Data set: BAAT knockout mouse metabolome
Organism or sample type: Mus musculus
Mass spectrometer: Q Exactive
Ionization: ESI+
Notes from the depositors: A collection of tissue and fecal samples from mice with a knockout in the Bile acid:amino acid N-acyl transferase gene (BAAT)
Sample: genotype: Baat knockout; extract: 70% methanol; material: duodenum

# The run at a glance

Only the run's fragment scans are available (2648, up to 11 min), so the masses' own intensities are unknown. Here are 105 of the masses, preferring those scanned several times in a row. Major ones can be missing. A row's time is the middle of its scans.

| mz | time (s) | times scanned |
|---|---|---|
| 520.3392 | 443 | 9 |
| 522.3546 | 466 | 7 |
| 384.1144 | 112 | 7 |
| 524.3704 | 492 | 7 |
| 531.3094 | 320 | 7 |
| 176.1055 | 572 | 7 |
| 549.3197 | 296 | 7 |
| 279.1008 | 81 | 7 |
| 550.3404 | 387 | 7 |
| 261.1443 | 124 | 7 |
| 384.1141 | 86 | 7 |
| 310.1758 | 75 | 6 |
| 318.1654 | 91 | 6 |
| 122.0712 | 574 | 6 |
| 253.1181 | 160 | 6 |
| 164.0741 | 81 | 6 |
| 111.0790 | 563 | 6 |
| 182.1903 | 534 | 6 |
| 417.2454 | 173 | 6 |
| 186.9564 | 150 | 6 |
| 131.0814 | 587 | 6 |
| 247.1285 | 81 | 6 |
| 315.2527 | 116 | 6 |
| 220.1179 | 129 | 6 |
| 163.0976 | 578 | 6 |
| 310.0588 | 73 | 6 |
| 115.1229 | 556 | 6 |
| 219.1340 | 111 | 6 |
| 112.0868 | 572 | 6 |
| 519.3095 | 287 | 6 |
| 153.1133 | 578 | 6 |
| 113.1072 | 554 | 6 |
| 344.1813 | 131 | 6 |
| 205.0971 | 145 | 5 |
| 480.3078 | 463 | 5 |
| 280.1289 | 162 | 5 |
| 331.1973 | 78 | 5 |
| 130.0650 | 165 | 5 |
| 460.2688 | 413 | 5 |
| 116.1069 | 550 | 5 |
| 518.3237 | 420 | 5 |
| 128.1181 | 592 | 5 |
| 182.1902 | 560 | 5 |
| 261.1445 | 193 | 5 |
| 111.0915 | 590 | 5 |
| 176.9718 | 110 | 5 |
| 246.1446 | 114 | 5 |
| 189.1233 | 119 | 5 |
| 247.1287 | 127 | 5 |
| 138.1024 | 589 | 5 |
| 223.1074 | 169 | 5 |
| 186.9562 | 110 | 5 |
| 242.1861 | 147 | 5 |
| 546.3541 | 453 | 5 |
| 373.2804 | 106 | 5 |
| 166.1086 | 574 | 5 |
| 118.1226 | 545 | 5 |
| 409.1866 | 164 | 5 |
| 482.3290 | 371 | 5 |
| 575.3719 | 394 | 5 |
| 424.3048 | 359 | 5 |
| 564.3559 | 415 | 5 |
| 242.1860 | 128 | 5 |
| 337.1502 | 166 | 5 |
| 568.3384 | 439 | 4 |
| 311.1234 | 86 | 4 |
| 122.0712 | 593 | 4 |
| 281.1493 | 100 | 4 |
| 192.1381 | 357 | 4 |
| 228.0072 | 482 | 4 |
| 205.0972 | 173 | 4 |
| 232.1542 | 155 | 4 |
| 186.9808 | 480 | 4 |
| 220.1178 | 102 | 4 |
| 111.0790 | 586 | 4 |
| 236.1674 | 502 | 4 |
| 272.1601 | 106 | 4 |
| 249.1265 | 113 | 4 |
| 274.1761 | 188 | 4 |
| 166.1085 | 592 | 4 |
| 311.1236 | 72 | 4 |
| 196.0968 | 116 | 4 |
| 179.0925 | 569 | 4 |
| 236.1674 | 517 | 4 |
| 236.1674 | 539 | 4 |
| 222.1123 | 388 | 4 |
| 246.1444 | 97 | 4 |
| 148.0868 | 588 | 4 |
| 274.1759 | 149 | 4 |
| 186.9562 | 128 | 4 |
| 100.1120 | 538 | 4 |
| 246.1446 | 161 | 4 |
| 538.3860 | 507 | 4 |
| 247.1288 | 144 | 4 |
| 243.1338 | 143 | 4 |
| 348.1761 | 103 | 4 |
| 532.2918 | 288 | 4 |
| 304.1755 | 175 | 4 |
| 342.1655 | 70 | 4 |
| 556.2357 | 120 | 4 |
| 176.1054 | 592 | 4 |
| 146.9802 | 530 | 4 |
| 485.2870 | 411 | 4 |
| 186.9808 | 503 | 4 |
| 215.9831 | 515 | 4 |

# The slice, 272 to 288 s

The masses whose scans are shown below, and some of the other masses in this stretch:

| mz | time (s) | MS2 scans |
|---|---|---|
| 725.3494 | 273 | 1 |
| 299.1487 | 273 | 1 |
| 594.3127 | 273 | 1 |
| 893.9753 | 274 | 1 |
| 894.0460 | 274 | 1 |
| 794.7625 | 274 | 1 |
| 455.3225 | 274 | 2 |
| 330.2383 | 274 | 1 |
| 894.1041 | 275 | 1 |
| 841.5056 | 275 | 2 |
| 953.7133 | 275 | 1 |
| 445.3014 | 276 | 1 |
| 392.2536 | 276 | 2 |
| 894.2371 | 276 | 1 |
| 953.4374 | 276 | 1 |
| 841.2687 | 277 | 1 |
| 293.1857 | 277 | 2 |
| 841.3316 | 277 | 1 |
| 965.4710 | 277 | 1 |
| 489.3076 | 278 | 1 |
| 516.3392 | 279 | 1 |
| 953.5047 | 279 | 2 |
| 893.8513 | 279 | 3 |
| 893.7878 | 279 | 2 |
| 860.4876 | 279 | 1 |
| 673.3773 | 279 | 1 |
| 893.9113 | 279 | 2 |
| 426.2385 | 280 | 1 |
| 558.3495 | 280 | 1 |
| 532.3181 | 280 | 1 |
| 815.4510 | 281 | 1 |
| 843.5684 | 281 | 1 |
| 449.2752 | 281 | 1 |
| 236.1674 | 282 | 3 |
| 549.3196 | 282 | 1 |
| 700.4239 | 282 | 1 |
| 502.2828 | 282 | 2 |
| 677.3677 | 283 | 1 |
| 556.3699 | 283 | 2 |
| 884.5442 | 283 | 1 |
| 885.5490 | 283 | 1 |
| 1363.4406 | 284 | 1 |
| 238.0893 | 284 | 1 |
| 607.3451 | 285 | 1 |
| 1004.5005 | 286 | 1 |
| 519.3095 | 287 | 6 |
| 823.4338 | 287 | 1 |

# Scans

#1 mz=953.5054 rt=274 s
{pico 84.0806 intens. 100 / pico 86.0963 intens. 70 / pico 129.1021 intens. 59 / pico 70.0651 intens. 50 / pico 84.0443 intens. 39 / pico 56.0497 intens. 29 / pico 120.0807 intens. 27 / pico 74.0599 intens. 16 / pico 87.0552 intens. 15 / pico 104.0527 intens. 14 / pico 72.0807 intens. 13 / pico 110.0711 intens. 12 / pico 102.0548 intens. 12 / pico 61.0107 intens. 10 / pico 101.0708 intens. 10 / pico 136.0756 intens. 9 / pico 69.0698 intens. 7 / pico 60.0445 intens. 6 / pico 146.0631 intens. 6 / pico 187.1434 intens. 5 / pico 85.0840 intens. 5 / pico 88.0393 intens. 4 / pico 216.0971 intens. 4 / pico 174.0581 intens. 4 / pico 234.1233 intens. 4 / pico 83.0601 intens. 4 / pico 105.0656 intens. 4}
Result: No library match. Formula: undetermined. Fragments with one fitting formula: 136.0756 C8H10NO+, 129.1021 C6H13N2O+, 120.0807 C8H10N+, 110.0711 C5H8N3+, 102.0548 C4H8NO2+, 101.0708 C4H9N2O+, 87.0552 C3H7N2O+, 86.0963 C5H12N+, 84.0806 C5H10N+, 84.0443 C4H6NO+, 74.0599 C3H8NO+, 72.0807 C4H10N+, 70.0651 C4H8N+, 69.0698 C5H9+, 60.0445 C2H6NO+, 56.0497 C3H6N+.

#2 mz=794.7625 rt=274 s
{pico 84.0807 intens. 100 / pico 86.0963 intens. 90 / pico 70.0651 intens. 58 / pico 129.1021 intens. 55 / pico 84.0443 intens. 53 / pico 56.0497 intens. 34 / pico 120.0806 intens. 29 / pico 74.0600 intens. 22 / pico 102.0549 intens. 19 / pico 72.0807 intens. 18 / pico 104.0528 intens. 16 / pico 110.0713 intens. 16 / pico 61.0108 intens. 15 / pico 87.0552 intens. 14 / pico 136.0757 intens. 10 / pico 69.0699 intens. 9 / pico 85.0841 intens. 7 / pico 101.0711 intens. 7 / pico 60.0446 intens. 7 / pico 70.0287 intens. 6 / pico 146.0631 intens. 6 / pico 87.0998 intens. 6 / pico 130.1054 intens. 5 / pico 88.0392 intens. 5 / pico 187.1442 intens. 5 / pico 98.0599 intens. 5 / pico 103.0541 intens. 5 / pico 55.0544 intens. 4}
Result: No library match. Formula: undetermined. Fragments with one fitting formula: 136.0757 C8H10NO+, 129.1021 C6H13N2O+, 120.0806 C8H10N+, 110.0713 C5H8N3+, 102.0549 C4H8NO2+, 101.0711 C4H9N2O+, 87.0552 C3H7N2O+, 86.0963 C5H12N+, 84.0807 C5H10N+, 84.0443 C4H6NO+, 74.0600 C3H8NO+, 72.0807 C4H10N+, 70.0651 C4H8N+, 70.0287 C3H4NO+, 69.0699 C5H9+, 60.0446 C2H6NO+, 56.0497 C3H6N+.

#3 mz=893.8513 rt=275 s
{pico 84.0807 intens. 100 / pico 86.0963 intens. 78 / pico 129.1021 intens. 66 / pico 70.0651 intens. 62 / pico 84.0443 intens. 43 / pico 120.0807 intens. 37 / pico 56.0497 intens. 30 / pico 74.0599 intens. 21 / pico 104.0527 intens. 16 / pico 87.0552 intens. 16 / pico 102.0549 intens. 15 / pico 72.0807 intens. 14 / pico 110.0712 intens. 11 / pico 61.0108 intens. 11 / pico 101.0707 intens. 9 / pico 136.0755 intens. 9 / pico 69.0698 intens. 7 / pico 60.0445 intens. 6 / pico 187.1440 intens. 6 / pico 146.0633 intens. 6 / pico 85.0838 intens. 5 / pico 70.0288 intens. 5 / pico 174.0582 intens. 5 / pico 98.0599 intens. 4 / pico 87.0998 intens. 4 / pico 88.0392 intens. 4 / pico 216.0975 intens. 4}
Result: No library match. Formula: undetermined. Fragments with one fitting formula: 136.0755 C8H10NO+, 129.1021 C6H13N2O+, 120.0807 C8H10N+, 110.0712 C5H8N3+, 102.0549 C4H8NO2+, 101.0707 C4H9N2O+, 87.0552 C3H7N2O+, 86.0963 C5H12N+, 84.0807 C5H10N+, 84.0443 C4H6NO+, 74.0599 C3H8NO+, 72.0807 C4H10N+, 70.0651 C4H8N+, 69.0698 C5H9+, 60.0445 C2H6NO+, 56.0497 C3H6N+.

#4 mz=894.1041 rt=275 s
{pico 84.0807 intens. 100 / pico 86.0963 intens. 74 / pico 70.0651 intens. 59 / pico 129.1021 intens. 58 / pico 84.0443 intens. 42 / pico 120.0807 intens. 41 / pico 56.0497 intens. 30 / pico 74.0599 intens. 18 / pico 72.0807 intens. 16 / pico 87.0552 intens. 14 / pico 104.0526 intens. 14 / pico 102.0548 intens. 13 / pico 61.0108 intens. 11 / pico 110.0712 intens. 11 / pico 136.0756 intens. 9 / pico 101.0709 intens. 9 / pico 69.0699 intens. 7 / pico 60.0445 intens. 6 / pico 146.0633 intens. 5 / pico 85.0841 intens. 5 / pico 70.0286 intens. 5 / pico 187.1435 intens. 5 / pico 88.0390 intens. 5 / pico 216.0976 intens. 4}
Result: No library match. Formula: undetermined. Fragments with one fitting formula: 136.0756 C8H10NO+, 129.1021 C6H13N2O+, 120.0807 C8H10N+, 110.0712 C5H8N3+, 102.0548 C4H8NO2+, 101.0709 C4H9N2O+, 87.0552 C3H7N2O+, 86.0963 C5H12N+, 84.0807 C5H10N+, 84.0443 C4H6NO+, 74.0599 C3H8NO+, 72.0807 C4H10N+, 70.0651 C4H8N+, 69.0699 C5H9+, 60.0445 C2H6NO+, 56.0497 C3H6N+.

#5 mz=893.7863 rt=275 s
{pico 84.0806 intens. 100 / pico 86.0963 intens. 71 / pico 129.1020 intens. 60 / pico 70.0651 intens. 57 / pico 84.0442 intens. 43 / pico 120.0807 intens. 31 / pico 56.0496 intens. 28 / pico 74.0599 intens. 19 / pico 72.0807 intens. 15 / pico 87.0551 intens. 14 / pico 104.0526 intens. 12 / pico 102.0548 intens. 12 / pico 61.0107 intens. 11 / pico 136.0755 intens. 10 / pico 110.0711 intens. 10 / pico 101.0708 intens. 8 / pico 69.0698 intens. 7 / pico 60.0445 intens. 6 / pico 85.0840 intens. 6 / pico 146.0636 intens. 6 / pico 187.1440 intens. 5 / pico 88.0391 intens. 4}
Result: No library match. Formula: undetermined. Fragments with one fitting formula: 136.0755 C8H10NO+, 129.1020 C6H13N2O+, 120.0807 C8H10N+, 110.0711 C5H8N3+, 102.0548 C4H8NO2+, 101.0708 C4H9N2O+, 87.0551 C3H7N2O+, 86.0963 C5H12N+, 84.0806 C5H10N+, 84.0442 C4H6NO+, 74.0599 C3H8NO+, 72.0807 C4H10N+, 70.0651 C4H8N+, 69.0698 C5H9+, 60.0445 C2H6NO+, 56.0496 C3H6N+.

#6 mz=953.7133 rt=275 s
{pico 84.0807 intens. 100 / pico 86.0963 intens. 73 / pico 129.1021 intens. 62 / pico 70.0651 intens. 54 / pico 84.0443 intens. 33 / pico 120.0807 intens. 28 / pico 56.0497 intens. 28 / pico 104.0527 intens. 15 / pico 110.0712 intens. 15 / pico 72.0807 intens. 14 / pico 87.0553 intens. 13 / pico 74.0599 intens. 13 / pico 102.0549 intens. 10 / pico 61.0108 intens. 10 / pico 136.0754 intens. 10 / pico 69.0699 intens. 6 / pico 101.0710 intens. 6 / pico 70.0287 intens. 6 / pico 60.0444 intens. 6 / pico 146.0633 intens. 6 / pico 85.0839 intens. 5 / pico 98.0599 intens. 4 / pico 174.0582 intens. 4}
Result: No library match. Formula: undetermined. Fragments with one fitting formula: 136.0754 C8H10NO+, 129.1021 C6H13N2O+, 120.0807 C8H10N+, 110.0712 C5H8N3+, 102.0549 C4H8NO2+, 101.0710 C4H9N2O+, 87.0553 C3H7N2O+, 86.0963 C5H12N+, 84.0807 C5H10N+, 84.0443 C4H6NO+, 74.0599 C3H8NO+, 72.0807 C4H10N+, 70.0651 C4H8N+, 70.0287 C3H4NO+, 69.0699 C5H9+, 60.0444 C2H6NO+, 56.0497 C3H6N+.

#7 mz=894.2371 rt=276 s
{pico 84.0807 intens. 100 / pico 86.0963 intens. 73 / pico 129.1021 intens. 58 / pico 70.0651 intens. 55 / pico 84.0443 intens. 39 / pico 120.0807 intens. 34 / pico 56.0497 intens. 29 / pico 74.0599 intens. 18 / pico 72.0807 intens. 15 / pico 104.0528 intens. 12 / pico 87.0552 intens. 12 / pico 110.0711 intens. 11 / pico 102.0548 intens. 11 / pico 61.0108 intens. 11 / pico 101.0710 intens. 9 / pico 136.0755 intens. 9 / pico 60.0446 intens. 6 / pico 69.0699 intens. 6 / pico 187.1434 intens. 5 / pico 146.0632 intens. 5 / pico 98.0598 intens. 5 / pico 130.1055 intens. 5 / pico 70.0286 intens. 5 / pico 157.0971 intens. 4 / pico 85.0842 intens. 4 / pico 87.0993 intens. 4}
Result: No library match. Formula: undetermined. Fragments with one fitting formula: 136.0755 C8H10NO+, 129.1021 C6H13N2O+, 120.0807 C8H10N+, 110.0711 C5H8N3+, 102.0548 C4H8NO2+, 101.0710 C4H9N2O+, 87.0552 C3H7N2O+, 86.0963 C5H12N+, 84.0807 C5H10N+, 84.0443 C4H6NO+, 74.0599 C3H8NO+, 72.0807 C4H10N+, 70.0651 C4H8N+, 69.0699 C5H9+, 60.0446 C2H6NO+, 56.0497 C3H6N+.

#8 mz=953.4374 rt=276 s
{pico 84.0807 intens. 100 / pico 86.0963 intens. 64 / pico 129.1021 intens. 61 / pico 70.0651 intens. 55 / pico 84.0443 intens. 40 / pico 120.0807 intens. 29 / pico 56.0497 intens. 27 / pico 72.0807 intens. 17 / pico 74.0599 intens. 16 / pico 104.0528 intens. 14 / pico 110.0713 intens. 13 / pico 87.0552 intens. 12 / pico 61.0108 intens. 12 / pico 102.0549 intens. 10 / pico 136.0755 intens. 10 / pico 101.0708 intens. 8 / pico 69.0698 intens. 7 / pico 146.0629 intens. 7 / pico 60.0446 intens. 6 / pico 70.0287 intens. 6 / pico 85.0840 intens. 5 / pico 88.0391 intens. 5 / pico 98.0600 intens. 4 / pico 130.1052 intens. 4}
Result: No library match. Formula: undetermined. Fragments with one fitting formula: 136.0755 C8H10NO+, 129.1021 C6H13N2O+, 120.0807 C8H10N+, 110.0713 C5H8N3+, 102.0549 C4H8NO2+, 101.0708 C4H9N2O+, 87.0552 C3H7N2O+, 86.0963 C5H12N+, 84.0807 C5H10N+, 84.0443 C4H6NO+, 74.0599 C3H8NO+, 72.0807 C4H10N+, 70.0651 C4H8N+, 70.0287 C3H4NO+, 69.0698 C5H9+, 60.0446 C2H6NO+, 56.0497 C3H6N+.

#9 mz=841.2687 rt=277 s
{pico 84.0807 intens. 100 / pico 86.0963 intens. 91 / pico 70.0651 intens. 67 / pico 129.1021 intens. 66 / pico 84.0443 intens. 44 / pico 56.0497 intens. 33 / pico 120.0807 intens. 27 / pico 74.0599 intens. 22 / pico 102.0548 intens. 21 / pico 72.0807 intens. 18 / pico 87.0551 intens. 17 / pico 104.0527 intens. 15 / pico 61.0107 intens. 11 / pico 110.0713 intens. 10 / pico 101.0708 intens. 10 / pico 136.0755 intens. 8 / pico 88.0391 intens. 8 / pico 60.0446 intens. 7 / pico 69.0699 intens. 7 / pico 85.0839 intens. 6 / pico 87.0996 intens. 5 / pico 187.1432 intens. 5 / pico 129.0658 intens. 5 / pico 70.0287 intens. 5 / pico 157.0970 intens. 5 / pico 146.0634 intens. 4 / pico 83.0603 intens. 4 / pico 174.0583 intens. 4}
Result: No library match. Formula: undetermined. Fragments with one fitting formula: 136.0755 C8H10NO+, 129.1021 C6H13N2O+, 129.0658 C5H9N2O2+, 120.0807 C8H10N+, 110.0713 C5H8N3+, 102.0548 C4H8NO2+, 101.0708 C4H9N2O+, 88.0391 C3H6NO2+, 87.0551 C3H7N2O+, 86.0963 C5H12N+, 84.0807 C5H10N+, 84.0443 C4H6NO+, 74.0599 C3H8NO+, 72.0807 C4H10N+, 70.0651 C4H8N+, 70.0287 C3H4NO+, 69.0699 C5H9+, 60.0446 C2H6NO+, 56.0497 C3H6N+.

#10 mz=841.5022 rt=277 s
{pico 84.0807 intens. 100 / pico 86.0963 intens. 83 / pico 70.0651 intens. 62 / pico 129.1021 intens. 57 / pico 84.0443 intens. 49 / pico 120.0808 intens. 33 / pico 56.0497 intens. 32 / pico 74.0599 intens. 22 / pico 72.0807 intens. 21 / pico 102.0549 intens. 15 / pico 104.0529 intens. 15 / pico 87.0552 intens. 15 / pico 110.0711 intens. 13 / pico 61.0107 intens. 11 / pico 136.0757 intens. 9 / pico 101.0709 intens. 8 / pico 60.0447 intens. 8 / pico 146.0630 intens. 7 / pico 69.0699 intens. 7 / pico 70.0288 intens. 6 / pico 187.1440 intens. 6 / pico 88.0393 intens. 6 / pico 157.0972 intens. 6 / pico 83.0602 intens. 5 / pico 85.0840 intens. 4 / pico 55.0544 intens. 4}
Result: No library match. Formula: undetermined. Fragments with one fitting formula: 157.0972 C7H13N2O2+, 136.0757 C8H10NO+, 129.1021 C6H13N2O+, 120.0808 C8H10N+, 110.0711 C5H8N3+, 102.0549 C4H8NO2+, 101.0709 C4H9N2O+, 88.0393 C3H6NO2+, 87.0552 C3H7N2O+, 86.0963 C5H12N+, 84.0807 C5H10N+, 84.0443 C4H6NO+, 74.0599 C3H8NO+, 72.0807 C4H10N+, 70.0651 C4H8N+, 70.0288 C3H4NO+, 69.0699 C5H9+, 60.0447 C2H6NO+, 56.0497 C3H6N+.

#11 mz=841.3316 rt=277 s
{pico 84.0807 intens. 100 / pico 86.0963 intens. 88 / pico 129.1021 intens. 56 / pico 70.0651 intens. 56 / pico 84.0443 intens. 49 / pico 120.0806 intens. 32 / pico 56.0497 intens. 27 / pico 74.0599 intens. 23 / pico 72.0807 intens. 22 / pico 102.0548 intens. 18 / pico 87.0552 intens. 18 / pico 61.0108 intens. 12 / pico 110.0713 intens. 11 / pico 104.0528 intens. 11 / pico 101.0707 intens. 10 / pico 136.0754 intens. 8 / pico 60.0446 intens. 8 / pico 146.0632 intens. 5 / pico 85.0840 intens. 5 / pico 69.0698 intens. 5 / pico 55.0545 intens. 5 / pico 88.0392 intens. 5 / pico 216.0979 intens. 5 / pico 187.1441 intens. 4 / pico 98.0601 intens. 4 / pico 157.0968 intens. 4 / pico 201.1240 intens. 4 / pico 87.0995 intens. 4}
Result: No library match. Formula: undetermined. Fragments with one fitting formula: 136.0754 C8H10NO+, 129.1021 C6H13N2O+, 120.0806 C8H10N+, 110.0713 C5H8N3+, 102.0548 C4H8NO2+, 101.0707 C4H9N2O+, 87.0552 C3H7N2O+, 86.0963 C5H12N+, 84.0807 C5H10N+, 84.0443 C4H6NO+, 74.0599 C3H8NO+, 72.0807 C4H10N+, 70.0651 C4H8N+, 60.0446 C2H6NO+, 56.0497 C3H6N+.

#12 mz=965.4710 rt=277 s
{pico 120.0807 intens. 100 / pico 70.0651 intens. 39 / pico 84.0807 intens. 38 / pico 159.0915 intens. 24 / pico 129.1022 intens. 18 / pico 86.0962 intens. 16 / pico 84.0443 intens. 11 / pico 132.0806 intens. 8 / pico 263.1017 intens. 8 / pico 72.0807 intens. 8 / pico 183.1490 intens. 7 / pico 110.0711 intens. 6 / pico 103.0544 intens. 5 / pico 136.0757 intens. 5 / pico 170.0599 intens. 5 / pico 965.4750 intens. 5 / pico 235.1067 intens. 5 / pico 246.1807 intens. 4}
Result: Tentative composition C46H65N10O13+. Confidence 0.67.
Peak formulas, by exact mass:
70.0651 = C4H8N+
72.0807 = C4H10N+
84.0443 = C4H6NO+
84.0807 = C5H10N+
86.0962 = C5H12N+
103.0544 = C8H7+
110.0711 = C5H8N3+
120.0807 = C8H10N+
129.1022 = C6H13N2O+
132.0806 = C9H10N+
136.0757 = C8H10NO+
159.0915 = C10H11N2+
170.0599 = C11H8NO+
183.1490 = C10H19N2O+
235.1067 = C12H15N2O3+
246.1807 = C11H24N3O3+
263.1017 = C13H15N2O4+
965.4750 = C46H65N10O13+ precursor

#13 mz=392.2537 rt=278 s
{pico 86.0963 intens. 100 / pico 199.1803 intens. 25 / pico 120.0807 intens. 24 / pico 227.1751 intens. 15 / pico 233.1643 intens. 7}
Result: Tentatively Leu-Leu-Phe, CC(C)CC(N)C(=O)NC(CC(C)C)C(=O)NC(Cc1ccccc1)C(=O)O or a related isomer (C21H33N3O4, [M+H]+). Confidence 0.52. Class: Polypeptides.
Peak formulas, by exact mass:
86.0963 = C5H12N+
120.0807 = C8H10N+
199.1803 = C11H23N2O+
227.1751 = C12H23N2O2+
233.1643 = C14H21N2O+
Candidates for C21H33N3O4 [M+H]+, with the chance of each:
21% Leu-Leu-Phe, CC(C)CC(N)C(=O)NC(CC(C)C)C(=O)NC(Cc1ccccc1)C(=O)O
5% Ile-Leu-Phe, CCC(C)C(N)C(=O)NC(CC(C)C)C(=O)NC(Cc1ccccc1)C(=O)O
5% Leu-Ile-Phe, CCC(C)C(NC(=O)C(N)CC(C)C)C(=O)NC(Cc1ccccc1)C(=O)O
4% Ile-Ile-Phe, CCC(C)C(N)C(=O)NC(C(=O)NC(Cc1ccccc1)C(=O)O)C(C)CC
65% none of these

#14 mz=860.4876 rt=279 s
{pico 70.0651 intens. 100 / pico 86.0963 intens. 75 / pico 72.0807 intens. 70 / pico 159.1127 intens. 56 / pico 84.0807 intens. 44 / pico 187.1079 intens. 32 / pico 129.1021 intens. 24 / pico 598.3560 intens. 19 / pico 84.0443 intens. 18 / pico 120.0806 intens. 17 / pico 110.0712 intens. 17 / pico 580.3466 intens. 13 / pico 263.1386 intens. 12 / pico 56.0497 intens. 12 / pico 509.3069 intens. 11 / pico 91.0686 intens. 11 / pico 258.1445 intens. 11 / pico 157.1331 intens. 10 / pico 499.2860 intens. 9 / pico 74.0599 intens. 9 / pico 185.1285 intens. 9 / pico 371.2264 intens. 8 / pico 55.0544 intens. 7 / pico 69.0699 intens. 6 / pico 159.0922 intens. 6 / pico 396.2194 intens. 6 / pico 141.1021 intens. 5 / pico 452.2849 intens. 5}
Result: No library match. Formula: undetermined. Fragments with one fitting formula: 159.1127 C7H15N2O2+, 157.1331 C8H17N2O+, 141.1021 C7H13N2O+, 129.1021 C6H13N2O+, 120.0806 C8H10N+, 110.0712 C5H8N3+, 86.0963 C5H12N+, 84.0807 C5H10N+, 84.0443 C4H6NO+, 74.0599 C3H8NO+, 72.0807 C4H10N+, 70.0651 C4H8N+, 69.0699 C5H9+, 56.0497 C3H6N+, 55.0544 C4H7+.

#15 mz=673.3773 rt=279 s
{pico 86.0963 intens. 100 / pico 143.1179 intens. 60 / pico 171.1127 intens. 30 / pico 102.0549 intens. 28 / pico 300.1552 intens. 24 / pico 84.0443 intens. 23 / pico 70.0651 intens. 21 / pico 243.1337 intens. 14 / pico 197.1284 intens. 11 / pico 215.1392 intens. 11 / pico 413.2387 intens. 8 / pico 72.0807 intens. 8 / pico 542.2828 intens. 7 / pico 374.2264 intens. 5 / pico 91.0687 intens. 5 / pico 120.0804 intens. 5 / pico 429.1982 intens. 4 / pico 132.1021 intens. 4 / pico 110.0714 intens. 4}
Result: Tentative composition C30H53N6O11+. Confidence 0.69.
Peak formulas, by exact mass:
70.0651 = C4H8N+
72.0807 = C4H10N+
84.0443 = C4H6NO+
86.0963 = C5H12N+
102.0549 = C4H8NO2+
110.0714 = C5H8N3+
120.0804 = C8H10N+
132.1021 = C6H14NO2+
143.1179 = C7H15N2O+
171.1127 = C8H15N2O2+
197.1284 = C10H17N2O2+
215.1392 = C10H19N2O3+
243.1337 = C11H19N2O4+
300.1552 = C13H22N3O5+
429.1982 = C18H29N4O8+

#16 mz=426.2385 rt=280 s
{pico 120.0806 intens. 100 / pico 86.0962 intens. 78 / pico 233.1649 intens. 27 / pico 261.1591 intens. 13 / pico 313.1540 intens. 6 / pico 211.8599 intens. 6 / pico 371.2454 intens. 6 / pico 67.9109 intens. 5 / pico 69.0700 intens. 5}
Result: Likely formula C24H31N3O4 ([M+H]+, ion C24H32N3O4+). Confidence 0.97. Class: Polypeptides.
Peak formulas, by exact mass:
69.0700 = C5H9+
86.0962 = C5H12N+
120.0806 = C8H10N+
233.1649 = C14H21N2O+
261.1591 = C15H21N2O2+
313.1540 = C18H21N2O3+
Candidates for C24H31N3O4 [M+H]+, with the chance of each:
25% Phe-Leu-Phe, CC(C)CC(NC(=O)C(N)Cc1ccccc1)C(=O)NC(Cc1ccccc1)C(=O)O
14% Leu-Phe-Phe, CC(C)CC(N)C(=O)NC(Cc1ccccc1)C(=O)NC(Cc1ccccc1)C(=O)O
4% Phe-Phe-Leu, CC(C)CC(NC(=O)C(Cc1ccccc1)NC(=O)C(N)Cc1ccccc1)C(=O)O
3% Phe-Ile-Phe, CCC(C)C(NC(=O)C(N)Cc1ccccc1)C(=O)NC(Cc1ccccc1)C(=O)O
54% none of these

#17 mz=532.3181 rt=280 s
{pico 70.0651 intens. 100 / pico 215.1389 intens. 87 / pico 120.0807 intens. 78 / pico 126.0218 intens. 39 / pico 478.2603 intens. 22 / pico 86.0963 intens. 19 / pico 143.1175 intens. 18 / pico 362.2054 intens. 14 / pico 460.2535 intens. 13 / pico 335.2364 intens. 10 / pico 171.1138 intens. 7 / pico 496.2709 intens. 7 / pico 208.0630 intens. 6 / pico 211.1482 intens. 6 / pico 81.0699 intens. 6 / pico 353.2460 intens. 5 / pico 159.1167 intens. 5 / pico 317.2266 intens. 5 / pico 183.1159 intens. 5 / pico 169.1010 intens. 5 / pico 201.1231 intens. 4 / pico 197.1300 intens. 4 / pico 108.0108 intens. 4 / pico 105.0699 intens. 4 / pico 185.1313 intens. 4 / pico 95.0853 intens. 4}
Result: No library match. Formula: undetermined. Fragments with one fitting formula: 159.1167 C12H15+, 143.1175 C7H15N2O+, 120.0807 C8H10N+, 86.0963 C5H12N+, 81.0699 C6H9+, 70.0651 C4H8N+.

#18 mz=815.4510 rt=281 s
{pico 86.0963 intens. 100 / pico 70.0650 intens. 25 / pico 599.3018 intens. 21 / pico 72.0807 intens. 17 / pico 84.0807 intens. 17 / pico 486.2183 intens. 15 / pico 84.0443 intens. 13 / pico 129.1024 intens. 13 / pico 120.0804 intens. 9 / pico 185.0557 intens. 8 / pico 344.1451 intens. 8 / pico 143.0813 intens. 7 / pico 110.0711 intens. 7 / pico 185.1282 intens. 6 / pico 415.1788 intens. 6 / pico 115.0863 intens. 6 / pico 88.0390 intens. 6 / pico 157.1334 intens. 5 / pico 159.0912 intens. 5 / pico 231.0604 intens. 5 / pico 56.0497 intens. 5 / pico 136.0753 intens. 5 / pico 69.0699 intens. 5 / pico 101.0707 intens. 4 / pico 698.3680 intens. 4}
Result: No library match. Formula: undetermined. Fragments with one fitting formula: 159.0912 C10H11N2+, 157.1334 C8H17N2O+, 143.0813 C6H11N2O2+, 129.1024 C6H13N2O+, 120.0804 C8H10N+, 115.0863 C5H11N2O+, 110.0711 C5H8N3+, 88.0390 C3H6NO2+, 86.0963 C5H12N+, 84.0807 C5H10N+, 84.0443 C4H6NO+, 72.0807 C4H10N+, 70.0650 C4H8N+.

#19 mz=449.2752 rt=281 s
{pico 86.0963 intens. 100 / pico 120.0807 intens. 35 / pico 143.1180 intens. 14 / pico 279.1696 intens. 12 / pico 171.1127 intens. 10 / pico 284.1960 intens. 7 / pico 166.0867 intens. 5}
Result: Likely formula C23H36N4O5 ([M+H]+, ion C23H37N4O5+). Confidence 1.00. Class: Polypeptides.
Peak formulas, by exact mass:
86.0963 = C5H12N+
120.0807 = C8H10N+
143.1180 = C7H15N2O+
166.0867 = C9H12NO2+
171.1127 = C8H15N2O2+
279.1696 = C15H23N2O3+
284.1960 = C14H26N3O3+

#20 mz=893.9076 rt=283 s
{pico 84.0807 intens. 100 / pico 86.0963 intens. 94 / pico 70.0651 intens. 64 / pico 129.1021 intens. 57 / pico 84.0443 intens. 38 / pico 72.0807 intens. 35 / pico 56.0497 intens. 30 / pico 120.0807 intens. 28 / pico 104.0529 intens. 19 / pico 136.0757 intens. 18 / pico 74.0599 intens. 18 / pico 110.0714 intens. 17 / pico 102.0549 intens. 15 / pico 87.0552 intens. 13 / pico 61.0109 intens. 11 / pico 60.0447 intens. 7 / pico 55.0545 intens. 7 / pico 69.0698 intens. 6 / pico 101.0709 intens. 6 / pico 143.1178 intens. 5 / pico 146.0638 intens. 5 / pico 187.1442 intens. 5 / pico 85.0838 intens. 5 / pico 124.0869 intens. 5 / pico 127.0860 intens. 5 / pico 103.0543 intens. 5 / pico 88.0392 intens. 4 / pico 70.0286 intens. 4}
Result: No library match. Formula: undetermined. Fragments with one fitting formula: 143.1178 C7H15N2O+, 136.0757 C8H10NO+, 129.1021 C6H13N2O+, 120.0807 C8H10N+, 110.0714 C5H8N3+, 102.0549 C4H8NO2+, 101.0709 C4H9N2O+, 87.0552 C3H7N2O+, 86.0963 C5H12N+, 84.0807 C5H10N+, 84.0443 C4H6NO+, 74.0599 C3H8NO+, 72.0807 C4H10N+, 70.0651 C4H8N+, 69.0698 C5H9+, 60.0447 C2H6NO+, 56.0497 C3H6N+, 55.0545 C4H7+.

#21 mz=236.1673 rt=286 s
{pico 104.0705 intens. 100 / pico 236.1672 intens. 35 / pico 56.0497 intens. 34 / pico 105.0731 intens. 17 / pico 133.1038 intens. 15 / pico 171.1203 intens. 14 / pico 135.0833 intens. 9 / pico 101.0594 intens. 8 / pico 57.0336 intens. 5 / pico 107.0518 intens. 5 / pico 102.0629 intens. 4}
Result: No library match. Tentative formulas, best first: C11H26NO2S+ 0.82. The first would be C11H25NO2S as [M+H]+. Under C11H26NO2S+: fragments: 171.1203 C10H19S+, 135.0833 C6H15OS+, 133.1038 C7H17S+, 107.0518 C4H11OS+, 104.0705 C4H10NO2+, 101.0594 C5H9O2+, 57.0336 C3H5O+, 56.0497 C3H6N+.

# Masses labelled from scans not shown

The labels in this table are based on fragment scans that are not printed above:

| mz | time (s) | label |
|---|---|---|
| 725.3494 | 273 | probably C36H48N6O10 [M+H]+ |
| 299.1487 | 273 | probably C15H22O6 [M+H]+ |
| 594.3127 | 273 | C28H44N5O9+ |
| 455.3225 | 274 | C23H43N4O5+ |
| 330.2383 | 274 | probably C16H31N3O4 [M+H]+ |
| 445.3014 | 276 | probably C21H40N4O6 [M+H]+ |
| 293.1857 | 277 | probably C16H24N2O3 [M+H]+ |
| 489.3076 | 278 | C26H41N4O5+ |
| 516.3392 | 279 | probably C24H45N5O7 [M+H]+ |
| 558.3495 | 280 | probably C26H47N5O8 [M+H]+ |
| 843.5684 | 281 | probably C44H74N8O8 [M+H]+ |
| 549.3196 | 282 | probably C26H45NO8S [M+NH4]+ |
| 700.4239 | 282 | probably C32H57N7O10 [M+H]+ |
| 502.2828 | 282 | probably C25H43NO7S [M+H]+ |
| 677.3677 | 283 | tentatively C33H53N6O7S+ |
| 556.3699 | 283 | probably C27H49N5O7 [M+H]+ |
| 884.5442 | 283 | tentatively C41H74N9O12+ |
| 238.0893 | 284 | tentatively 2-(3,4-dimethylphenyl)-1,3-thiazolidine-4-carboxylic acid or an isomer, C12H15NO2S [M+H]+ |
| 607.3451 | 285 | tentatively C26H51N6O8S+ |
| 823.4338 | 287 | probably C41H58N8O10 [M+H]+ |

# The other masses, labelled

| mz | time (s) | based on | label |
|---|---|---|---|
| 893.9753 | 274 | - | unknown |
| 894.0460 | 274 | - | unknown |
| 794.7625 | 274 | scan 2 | unknown |
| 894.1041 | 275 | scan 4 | unknown |
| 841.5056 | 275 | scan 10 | unknown |
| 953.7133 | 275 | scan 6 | unknown |
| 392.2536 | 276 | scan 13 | tentatively Leu-Leu-Phe or an isomer, C21H33N3O4 [M+H]+ |
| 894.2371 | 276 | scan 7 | unknown |
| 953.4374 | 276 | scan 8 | unknown |
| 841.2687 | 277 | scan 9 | unknown |
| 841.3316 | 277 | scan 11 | unknown |
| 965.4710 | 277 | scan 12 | tentatively C46H65N10O13+ |
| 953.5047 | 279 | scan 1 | unknown |
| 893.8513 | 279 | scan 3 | unknown |
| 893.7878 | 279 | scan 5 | unknown |
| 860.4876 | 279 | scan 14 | unknown |
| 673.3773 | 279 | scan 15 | tentatively C30H53N6O11+ |
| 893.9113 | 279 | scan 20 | unknown |
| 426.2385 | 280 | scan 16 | probably C24H31N3O4 [M+H]+ |
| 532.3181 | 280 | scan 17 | unknown |
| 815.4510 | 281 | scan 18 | unknown |
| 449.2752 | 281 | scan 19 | probably C23H36N4O5 [M+H]+ |
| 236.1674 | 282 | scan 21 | unknown |
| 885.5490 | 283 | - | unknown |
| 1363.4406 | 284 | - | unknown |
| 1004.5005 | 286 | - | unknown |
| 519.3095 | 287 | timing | probably [M+NH4]+ of the molecule that gives 502.2828 (C25H43NO7S) |

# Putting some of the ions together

- At 282 s, 2 masses probably come from one molecule, C25H43NO7S: 502.2828 [M+H]+ and 519.3095 [M+NH4]+.